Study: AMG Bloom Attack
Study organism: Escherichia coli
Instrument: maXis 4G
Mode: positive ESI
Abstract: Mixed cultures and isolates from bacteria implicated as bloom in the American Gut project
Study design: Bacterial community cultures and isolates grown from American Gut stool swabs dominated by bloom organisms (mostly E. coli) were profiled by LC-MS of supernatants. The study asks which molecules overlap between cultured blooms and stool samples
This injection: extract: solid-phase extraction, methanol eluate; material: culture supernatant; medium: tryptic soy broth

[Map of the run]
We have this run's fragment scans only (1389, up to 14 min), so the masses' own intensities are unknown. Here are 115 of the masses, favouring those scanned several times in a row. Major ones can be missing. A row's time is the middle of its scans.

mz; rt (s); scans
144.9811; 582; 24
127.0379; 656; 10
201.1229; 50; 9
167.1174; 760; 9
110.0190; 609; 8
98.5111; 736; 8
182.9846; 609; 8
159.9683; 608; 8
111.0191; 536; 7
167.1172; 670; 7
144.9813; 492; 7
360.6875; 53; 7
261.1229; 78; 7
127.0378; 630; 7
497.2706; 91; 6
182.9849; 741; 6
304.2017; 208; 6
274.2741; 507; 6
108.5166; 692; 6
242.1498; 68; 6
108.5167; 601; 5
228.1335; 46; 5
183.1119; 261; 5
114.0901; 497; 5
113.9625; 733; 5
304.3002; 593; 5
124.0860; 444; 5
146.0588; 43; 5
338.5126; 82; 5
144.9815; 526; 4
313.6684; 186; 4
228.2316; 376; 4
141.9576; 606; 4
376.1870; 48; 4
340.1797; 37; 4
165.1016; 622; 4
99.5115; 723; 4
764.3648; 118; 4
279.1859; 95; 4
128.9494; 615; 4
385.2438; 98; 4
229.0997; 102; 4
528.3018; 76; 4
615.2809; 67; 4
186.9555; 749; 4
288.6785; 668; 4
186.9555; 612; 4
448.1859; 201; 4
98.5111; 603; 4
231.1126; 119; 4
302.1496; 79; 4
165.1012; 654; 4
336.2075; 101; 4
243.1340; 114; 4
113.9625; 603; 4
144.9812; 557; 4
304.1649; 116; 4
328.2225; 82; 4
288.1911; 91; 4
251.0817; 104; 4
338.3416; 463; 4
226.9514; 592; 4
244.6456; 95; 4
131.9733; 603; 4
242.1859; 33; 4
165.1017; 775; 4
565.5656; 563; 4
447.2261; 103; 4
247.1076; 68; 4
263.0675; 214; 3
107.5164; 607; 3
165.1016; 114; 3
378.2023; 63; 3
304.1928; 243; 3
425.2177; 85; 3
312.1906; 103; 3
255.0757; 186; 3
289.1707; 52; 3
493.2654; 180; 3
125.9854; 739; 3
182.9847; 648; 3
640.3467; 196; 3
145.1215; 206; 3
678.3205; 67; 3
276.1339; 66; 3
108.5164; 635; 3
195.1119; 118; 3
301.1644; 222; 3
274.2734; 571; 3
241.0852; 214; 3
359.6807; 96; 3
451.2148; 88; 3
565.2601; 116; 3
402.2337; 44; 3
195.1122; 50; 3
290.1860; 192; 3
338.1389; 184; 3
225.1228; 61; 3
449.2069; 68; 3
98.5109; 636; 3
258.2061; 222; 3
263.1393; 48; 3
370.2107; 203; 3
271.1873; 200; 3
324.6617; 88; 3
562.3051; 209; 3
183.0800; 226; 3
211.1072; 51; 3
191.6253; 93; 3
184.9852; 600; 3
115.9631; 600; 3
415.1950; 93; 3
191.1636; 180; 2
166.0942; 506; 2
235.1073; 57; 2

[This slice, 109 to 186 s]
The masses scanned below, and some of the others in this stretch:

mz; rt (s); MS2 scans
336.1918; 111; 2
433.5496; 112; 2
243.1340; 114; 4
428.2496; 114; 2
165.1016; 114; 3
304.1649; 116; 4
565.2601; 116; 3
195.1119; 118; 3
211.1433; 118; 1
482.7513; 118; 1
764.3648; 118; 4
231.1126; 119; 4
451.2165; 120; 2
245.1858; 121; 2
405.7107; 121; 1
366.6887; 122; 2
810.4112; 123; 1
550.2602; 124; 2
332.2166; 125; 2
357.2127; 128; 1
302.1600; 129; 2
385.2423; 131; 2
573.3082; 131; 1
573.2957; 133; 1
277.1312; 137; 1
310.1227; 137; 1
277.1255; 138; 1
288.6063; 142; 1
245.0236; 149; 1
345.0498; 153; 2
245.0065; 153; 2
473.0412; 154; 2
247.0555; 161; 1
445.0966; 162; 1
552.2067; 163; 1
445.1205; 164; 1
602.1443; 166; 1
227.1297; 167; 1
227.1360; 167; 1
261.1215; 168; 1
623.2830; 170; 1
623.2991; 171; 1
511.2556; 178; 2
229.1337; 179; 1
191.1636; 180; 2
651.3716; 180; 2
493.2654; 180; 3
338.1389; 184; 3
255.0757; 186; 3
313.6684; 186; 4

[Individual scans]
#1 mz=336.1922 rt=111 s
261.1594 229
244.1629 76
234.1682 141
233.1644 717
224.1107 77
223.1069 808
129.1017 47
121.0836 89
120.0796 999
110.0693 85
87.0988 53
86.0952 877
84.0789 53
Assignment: Tentatively Leu-Phe-Gly, CC(C)CC(N)C(=O)NC(Cc1ccccc1)C(=O)NCC(=O)O or a related isomer (C17H25N3O4, [M+H]+). (p = 0.52). Class: Polypeptides.
Possible structures for C17H25N3O4 [M+H]+ (probability): Leu-Phe-Gly, CC(C)CC(N)C(=O)NC(Cc1ccccc1)C(=O)NCC(=O)O 0.38; Ile-Phe-Gly, CCC(C)C(N)C(=O)NC(Cc1ccccc1)C(=O)NCC(=O)O 0.07; not listed 0.55
Annotated peaks: 86.0952 C5H12N+; 120.0796 C8H10N+; 129.1017 C6H13N2O+; 223.1069 C11H15N2O3+; 233.1644 C14H21N2O+; 244.1629 C11H22N3O3+ loss of C6H4O; 261.1594 C15H21N2O2+ loss of C2H5NO2

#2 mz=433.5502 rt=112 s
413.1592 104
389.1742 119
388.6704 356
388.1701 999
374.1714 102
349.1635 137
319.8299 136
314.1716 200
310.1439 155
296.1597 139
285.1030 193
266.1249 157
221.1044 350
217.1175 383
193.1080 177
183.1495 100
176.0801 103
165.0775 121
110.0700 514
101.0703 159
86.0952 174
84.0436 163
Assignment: Small ions: 110.0700 C5H8N3+, 101.0703 C4H9N2O+, 86.0952 C5H12N+, 84.0436 C4H6NO+. Commonly read as 110.0700 (histidine immonium), 86.0952 (leucine or isoleucine immonium), 84.0436 (glutamate or glutamine fragment), though other structures fit. No confident formula. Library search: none.

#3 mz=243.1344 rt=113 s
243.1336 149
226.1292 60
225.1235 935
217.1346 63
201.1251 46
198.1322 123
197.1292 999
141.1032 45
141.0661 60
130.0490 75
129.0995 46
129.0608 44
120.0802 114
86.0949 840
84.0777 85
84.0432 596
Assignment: Composition C11H19N2O4+; not identified further. A better scan would help confirm this.

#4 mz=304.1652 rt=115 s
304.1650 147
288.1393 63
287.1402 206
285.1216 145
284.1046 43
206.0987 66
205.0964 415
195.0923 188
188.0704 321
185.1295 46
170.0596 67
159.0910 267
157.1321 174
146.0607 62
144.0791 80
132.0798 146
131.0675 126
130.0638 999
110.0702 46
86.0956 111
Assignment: Tentatively tryptophylvaline, CC(C)C(NC(=O)C(N)Cc1c[nH]c2ccccc12)C(=O)O or a related isomer (C16H21N3O3, [M+H]+). (p = 0.53). Class: Carboxylic acids and derivatives.
Annotated peaks: 86.0956 C5H12N+; 110.0702 C5H8N3+; 130.0638 C9H8N+; 132.0798 C9H10N+; 144.0791 C10H10N+; 157.1321 C8H17N2O+; 159.0910 C10H11N2+; 170.0596 C11H8NO+; 188.0704 C11H10NO2+; 205.0964 C11H13N2O2+ loss of C5H9NO; 304.1650 C16H22N3O3+ (precursor)

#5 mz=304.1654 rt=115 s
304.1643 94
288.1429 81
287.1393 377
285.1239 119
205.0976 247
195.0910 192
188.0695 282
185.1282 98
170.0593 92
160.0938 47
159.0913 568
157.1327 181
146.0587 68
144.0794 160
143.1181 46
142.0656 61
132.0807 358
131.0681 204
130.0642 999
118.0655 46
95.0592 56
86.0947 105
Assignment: Tentatively tryptophylvaline, CC(C)C(NC(=O)C(N)Cc1c[nH]c2ccccc12)C(=O)O or a related isomer (C16H21N3O3, [M+H]+). (p = 0.53). Class: Carboxylic acids and derivatives.
Annotated peaks: 95.0592 C5H7N2+; 130.0642 C9H8N+; 132.0807 C9H10N+; 144.0794 C10H10N+; 146.0587 C9H8NO+; 157.1327 C8H17N2O+; 159.0913 C10H11N2+; 170.0593 C11H8NO+; 185.1282 C9H17N2O2+; 188.0695 C11H10NO2+; 195.0910 C13H11N2+; 304.1643 C16H22N3O3+ (precursor)

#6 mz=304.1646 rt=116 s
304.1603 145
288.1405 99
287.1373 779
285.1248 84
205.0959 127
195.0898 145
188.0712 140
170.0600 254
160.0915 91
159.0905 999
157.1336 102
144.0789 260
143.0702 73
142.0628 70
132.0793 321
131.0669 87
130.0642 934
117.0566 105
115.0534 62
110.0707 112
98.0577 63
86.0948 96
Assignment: Tentatively tryptophylvaline, CC(C)C(NC(=O)C(N)Cc1c[nH]c2ccccc12)C(=O)O or a related isomer (C16H21N3O3, [M+H]+). (p = 0.55).
Annotated peaks: 86.0948 C5H12N+; 110.0707 C5H8N3+; 115.0534 C9H7+; 117.0566 C8H7N+•; 130.0642 C9H8N+; 132.0793 C9H10N+; 143.0702 C7H11O3+; 144.0789 C10H10N+; 159.0905 C10H11N2+; 170.0600 C11H8NO+; 195.0898 C13H11N2+; 205.0959 C11H13N2O2+ loss of C5H9NO; 287.1373 C16H19N2O3+ loss of NH3; 304.1603 C16H22N3O3+ (precursor)

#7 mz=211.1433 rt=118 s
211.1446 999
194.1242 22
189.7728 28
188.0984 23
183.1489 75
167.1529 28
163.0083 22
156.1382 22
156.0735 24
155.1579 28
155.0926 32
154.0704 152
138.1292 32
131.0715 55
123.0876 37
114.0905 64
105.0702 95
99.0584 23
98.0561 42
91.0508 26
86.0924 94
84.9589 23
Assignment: Precursor loses CO2 to 167.1529. Small ions: 167.1529 C10H19N2+, 156.1382 C9H18NO+, 105.0702 C8H9+. No confident formula. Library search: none.

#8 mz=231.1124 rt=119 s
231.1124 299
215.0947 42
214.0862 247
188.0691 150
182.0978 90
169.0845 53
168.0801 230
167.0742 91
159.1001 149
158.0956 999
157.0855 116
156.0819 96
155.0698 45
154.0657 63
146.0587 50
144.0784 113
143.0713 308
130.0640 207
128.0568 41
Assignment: [M+H]+ of C13H14N2O2, probably Tetrahydroharman-3-carboxylic acid, CC1NC(C(=O)O)Cc2c1[nH]c1ccccc21. (p = 0.77). Class: Harmala alkaloids. A better scan would help confirm this.
Possible structures for C13H14N2O2 [M+H]+ (probability): Tetrahydroharman-3-carboxylic acid, CC1NC(C(=O)O)Cc2c1[nH]c1ccccc21 0.77; not listed 0.23
Annotated peaks: 130.0640 C9H8N+ indolylmethyl (quinolinium); 143.0713 C10H9N+•; 146.0587 C9H8NO+ loss of C4H7NO; 158.0956 C11H12N+ loss of C2H3NO2; 168.0801 C12H10N+ loss of CH5NO2; 188.0691 C11H10NO2+ loss of C2H5N; 231.1124 C13H15N2O2+ (precursor)

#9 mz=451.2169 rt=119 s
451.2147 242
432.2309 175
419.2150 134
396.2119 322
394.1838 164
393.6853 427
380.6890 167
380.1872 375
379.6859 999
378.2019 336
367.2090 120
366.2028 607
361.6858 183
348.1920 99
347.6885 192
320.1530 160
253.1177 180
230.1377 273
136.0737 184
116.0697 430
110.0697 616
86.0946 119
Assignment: Best ion formula, uncertain: C21H31N4O7+. This spectrum alone may not be enough to confirm it.

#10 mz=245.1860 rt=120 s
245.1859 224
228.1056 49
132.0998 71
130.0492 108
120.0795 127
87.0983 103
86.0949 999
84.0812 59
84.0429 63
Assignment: [M+H]+ of C12H24N2O3; probably H-Ile-Leu-OH, CCC(C)C(N)C(=O)NC(CC(C)C)C(=O)O or a near isomer. (p = 0.76).
Annotated peaks: 84.0429 C4H6NO+; 84.0812 C5H10N+; 86.0949 C5H12N+; 120.0795 C8H10N+; 130.0492 C5H8NO3+; 245.1859 C12H25N2O3+ (precursor)

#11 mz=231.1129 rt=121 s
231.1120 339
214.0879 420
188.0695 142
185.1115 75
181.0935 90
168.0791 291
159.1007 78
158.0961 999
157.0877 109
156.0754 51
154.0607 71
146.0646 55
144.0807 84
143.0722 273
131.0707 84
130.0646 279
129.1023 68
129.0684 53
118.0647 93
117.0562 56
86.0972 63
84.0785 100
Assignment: [M+H]+ of C13H14N2O2, probably Tetrahydroharman-3-carboxylic acid, CC1NC(C(=O)O)Cc2c1[nH]c1ccccc21. (p = 0.79). Class: Harmala alkaloids.
Possible structures for C13H14N2O2 [M+H]+ (probability): Tetrahydroharman-3-carboxylic acid, CC1NC(C(=O)O)Cc2c1[nH]c1ccccc21 0.79; not listed 0.21
Annotated peaks: 118.0647 C8H8N+; 129.0684 C10H9+; 130.0646 C9H8N+ indolylmethyl (quinolinium); 143.0722 C10H9N+•; 144.0807 C10H10N+ loss of C3H5NO2; 157.0877 C11H11N+•; 158.0961 C11H12N+ loss of C2H3NO2; 168.0791 C12H10N+ loss of CH5NO2; 188.0695 C11H10NO2+ loss of C2H5N; 231.1120 C13H15N2O2+ (precursor)

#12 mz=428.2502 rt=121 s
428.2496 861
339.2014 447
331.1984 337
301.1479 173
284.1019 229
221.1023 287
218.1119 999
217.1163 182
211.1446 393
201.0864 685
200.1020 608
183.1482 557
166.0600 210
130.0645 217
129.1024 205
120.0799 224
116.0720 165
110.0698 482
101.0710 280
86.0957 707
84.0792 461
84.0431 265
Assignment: Best ion formula, uncertain: C19H34N5O6+. (p = 0.58).
Possible structures for C19H33N5O6 [M+H]+ (probability): CCC(C)C(NC(=O)C1CCCN1)C(=O)NC(CCC(N)=O)C(=O)NC(C)C(=O)O 0.20; CC(C)CC(NC(=O)C1CCCN1)C(=O)NC(CCC(N)=O)C(=O)NC(C)C(=O)O 0.16; not listed 0.64
Annotated peaks: 84.0431 C4H6NO+; 84.0792 C5H10N+; 86.0957 C5H12N+; 101.0710 C4H9N2O+; 110.0698 C5H8N3+; 120.0799 C8H10N+; 129.1024 C6H13N2O+; 130.0645 C9H8N+; 166.0600 C7H8N3O2+; 183.1482 C10H19N2O+; 200.1020 C8H14N3O3+; 201.0864 C8H13N2O4+; 217.1163 C9H17N2O4+; 218.1119 C8H16N3O4+; 221.1023 C10H13N4O2+; 301.1479 C12H21N4O5+; 339.2014 C16H27N4O4+ loss of C3H7NO2; 428.2496 C19H34N5O6+ (precursor)

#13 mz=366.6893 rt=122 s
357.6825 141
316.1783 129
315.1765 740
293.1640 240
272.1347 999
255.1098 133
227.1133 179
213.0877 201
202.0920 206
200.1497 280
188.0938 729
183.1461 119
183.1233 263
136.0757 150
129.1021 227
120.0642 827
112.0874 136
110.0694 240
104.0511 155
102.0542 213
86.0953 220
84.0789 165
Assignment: Small ions: 136.0757 C8H10NO+, 129.1021 C6H13N2O+, 120.0642 C4H10NO3+, 102.0542 C4H8NO2+, 86.0953 C5H12N+. Commonly read as 136.0757 (tyrosine immonium), 86.0953 (leucine or isoleucine immonium), though other structures fit. No confident formula. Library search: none.

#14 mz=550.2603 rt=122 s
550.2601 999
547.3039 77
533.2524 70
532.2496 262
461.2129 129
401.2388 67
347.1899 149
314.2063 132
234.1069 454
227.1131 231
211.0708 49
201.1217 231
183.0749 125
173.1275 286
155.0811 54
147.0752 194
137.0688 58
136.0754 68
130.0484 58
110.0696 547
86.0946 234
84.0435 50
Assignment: Precursor loses H2O to 532.2496. Small ions: 147.0752 C5H11N2O3+, 136.0754 C8H10NO+, 130.0484 C5H8NO3+, 84.0435 C4H6NO+. No confident formula. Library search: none.

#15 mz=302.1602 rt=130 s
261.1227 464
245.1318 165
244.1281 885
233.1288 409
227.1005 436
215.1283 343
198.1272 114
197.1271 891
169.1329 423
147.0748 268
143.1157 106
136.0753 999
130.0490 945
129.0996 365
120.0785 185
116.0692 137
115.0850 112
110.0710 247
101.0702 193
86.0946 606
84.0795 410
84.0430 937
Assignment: Small ions: 169.1329 C9H17N2O+, 136.0753 C8H10NO+, 130.0490 C5H8NO3+, 116.0692 C5H10NO2+, 115.0850 C5H11N2O+, 101.0702 C4H9N2O+, 84.0795 C5H10N+. Commonly read as 136.0753 (tyrosine immonium), 84.0795 (lysine or pipecolate immonium), though other structures fit. No confident formula. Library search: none.

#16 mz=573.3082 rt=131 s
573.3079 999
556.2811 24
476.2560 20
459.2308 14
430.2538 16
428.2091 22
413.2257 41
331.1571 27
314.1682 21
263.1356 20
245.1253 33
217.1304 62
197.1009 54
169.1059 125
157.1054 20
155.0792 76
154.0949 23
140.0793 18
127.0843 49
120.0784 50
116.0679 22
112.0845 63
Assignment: Tentatively NC(N)=NCCCC(N)C(=O)NCC(=O)N1CCCC1C(=O)NC(Cc1ccccc1)C(=O)N1CCCC1C(=O)O or a related isomer (C27H40N8O6, [M+H]+). (p = 0.50).
Possible structures for C27H40N8O6 [M+H]+ (probability): NC(N)=NCCCC(N)C(=O)NCC(=O)N1CCCC1C(=O)NC(Cc1ccccc1)C(=O)N1CCCC1C(=O)O 0.10; not listed 0.90
Annotated peaks: 155.0792 C5H9N5O+•; 413.2257 C21H29N6O3+; 428.2091 C16H28N8O6+•; 459.2308 C22H31N6O5+; 476.2560 C22H34N7O5+ loss of C5H7NO; 556.2811 C27H38N7O6+ loss of NH3; 573.3079 C27H41N8O6+ (precursor)

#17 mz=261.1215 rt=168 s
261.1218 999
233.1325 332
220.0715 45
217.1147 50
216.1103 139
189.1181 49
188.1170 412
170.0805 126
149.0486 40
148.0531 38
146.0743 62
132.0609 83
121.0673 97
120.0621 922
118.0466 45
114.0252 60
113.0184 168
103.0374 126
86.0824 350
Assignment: Small ions: 170.0805 C8H12NO3+, 103.0374 C4H7O3+. No confident formula. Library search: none.

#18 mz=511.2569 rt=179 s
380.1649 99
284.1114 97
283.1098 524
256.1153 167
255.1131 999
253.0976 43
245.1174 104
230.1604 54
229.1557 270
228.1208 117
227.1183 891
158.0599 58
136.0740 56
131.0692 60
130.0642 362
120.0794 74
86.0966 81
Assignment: Likely formula C27H34N4O6 ([M+H]+, ion C27H35N4O6+).

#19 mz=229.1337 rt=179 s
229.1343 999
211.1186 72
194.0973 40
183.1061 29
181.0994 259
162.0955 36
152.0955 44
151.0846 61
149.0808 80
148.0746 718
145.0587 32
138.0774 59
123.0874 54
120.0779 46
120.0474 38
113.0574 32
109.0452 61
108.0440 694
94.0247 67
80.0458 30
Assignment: Formula candidates: C14H17N2O+ 0.84. The first would be C14H16N2O as [M+H]+. Assuming C14H17N2O+: fragment formulas: 151.0846 C8H11N2O+, 148.0746 C9H10NO+, 108.0440 C6H6NO+. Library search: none.

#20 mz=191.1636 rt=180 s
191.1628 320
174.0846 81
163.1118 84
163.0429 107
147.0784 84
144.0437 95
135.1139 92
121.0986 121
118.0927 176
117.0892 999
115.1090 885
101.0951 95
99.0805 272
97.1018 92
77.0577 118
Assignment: Composition C10H23O3+; not identified further. A better scan would help confirm this.

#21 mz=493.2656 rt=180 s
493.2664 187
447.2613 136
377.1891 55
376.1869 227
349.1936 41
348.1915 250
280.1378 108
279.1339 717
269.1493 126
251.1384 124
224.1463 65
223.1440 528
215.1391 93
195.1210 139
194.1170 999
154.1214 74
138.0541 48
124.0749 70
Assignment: Likely formula C24H36N4O7 ([M+H]+, ion C24H37N4O7+). (p = 0.87).
Annotated peaks: 124.0749 C7H10NO+; 138.0541 C7H8NO2+; 154.1214 C9H16NO+; 194.1170 C11H16NO2+; 223.1440 C12H19N2O2+; 251.1384 C13H19N2O3+; 269.1493 C13H21N2O4+; 279.1339 C14H19N2O4+; 493.2664 C24H37N4O7+ (precursor)

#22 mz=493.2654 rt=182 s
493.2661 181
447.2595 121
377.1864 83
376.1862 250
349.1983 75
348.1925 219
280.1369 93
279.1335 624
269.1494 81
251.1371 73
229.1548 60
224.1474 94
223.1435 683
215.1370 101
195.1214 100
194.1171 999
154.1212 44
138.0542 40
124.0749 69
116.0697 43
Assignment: Likely formula C24H36N4O7 ([M+H]+, ion C24H37N4O7+). (p = 0.87).
Annotated peaks: 116.0697 C5H10NO2+; 124.0749 C7H10NO+; 138.0542 C7H8NO2+; 154.1212 C9H16NO+; 194.1171 C11H16NO2+; 215.1370 C10H19N2O3+; 223.1435 C12H19N2O2+; 251.1371 C13H19N2O3+; 269.1494 C13H21N2O4+; 279.1335 C14H19N2O4+; 348.1925 C23H26NO2+; 447.2595 C23H35N4O5+ loss of CH2O2

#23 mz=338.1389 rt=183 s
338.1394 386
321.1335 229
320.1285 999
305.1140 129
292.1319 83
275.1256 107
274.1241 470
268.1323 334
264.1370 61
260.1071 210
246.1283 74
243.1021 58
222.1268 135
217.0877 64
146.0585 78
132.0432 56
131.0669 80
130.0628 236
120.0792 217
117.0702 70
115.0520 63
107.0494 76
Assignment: Composition C20H20NO4+; not identified further.

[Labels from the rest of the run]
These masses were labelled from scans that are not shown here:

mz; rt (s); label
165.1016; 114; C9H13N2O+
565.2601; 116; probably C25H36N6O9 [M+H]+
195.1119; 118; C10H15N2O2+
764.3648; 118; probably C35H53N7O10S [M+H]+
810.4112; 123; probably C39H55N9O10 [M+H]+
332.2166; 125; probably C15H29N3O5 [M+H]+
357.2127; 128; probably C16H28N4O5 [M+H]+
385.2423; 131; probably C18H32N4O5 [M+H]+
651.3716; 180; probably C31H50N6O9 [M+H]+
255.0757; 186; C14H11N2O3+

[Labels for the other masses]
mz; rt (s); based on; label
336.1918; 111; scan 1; tentatively Leu-Phe-Gly or an isomer, C17H25N3O4 [M+H]+
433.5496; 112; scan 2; not assigned
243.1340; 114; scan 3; probably C11H19N2O4+
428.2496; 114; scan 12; tentatively C19H34N5O6+
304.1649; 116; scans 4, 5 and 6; tentatively tryptophylvaline or an isomer, C16H21N3O3 [M+H]+
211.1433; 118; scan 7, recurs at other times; not assigned (perhaps background, or a peak's tail)
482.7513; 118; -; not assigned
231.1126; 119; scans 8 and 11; likely Tetrahydroharman-3-carboxylic acid, C13H14N2O2 [M+H]+
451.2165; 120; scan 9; tentatively C21H31N4O7+
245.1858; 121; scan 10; likely H-Ile-Leu-OH or an isomer, C12H24N2O3 [M+H]+
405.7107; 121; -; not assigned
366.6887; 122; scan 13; not assigned
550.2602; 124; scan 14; not assigned
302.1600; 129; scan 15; not assigned
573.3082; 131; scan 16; tentatively NC(N)=NCCCC(N)C(=O)NCC(=O)N1CCCC1C(=O)NC(Cc1ccccc1)C(=O)N1CCCC1C(=O)O or an isomer, C27H40N8O6 [M+H]+
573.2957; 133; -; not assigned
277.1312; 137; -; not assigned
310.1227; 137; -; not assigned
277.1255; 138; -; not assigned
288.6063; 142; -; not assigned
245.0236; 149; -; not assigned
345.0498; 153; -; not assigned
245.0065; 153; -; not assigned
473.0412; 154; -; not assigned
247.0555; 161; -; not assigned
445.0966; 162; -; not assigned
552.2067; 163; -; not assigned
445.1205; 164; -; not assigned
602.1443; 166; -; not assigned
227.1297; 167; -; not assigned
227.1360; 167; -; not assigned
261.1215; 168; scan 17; not assigned
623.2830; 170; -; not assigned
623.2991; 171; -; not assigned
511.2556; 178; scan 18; probably C27H34N4O6 [M+H]+
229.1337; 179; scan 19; not assigned
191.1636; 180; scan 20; probably C10H23O3+
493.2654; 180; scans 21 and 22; probably C24H36N4O7 [M+H]+
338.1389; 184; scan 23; probably C20H20NO4+
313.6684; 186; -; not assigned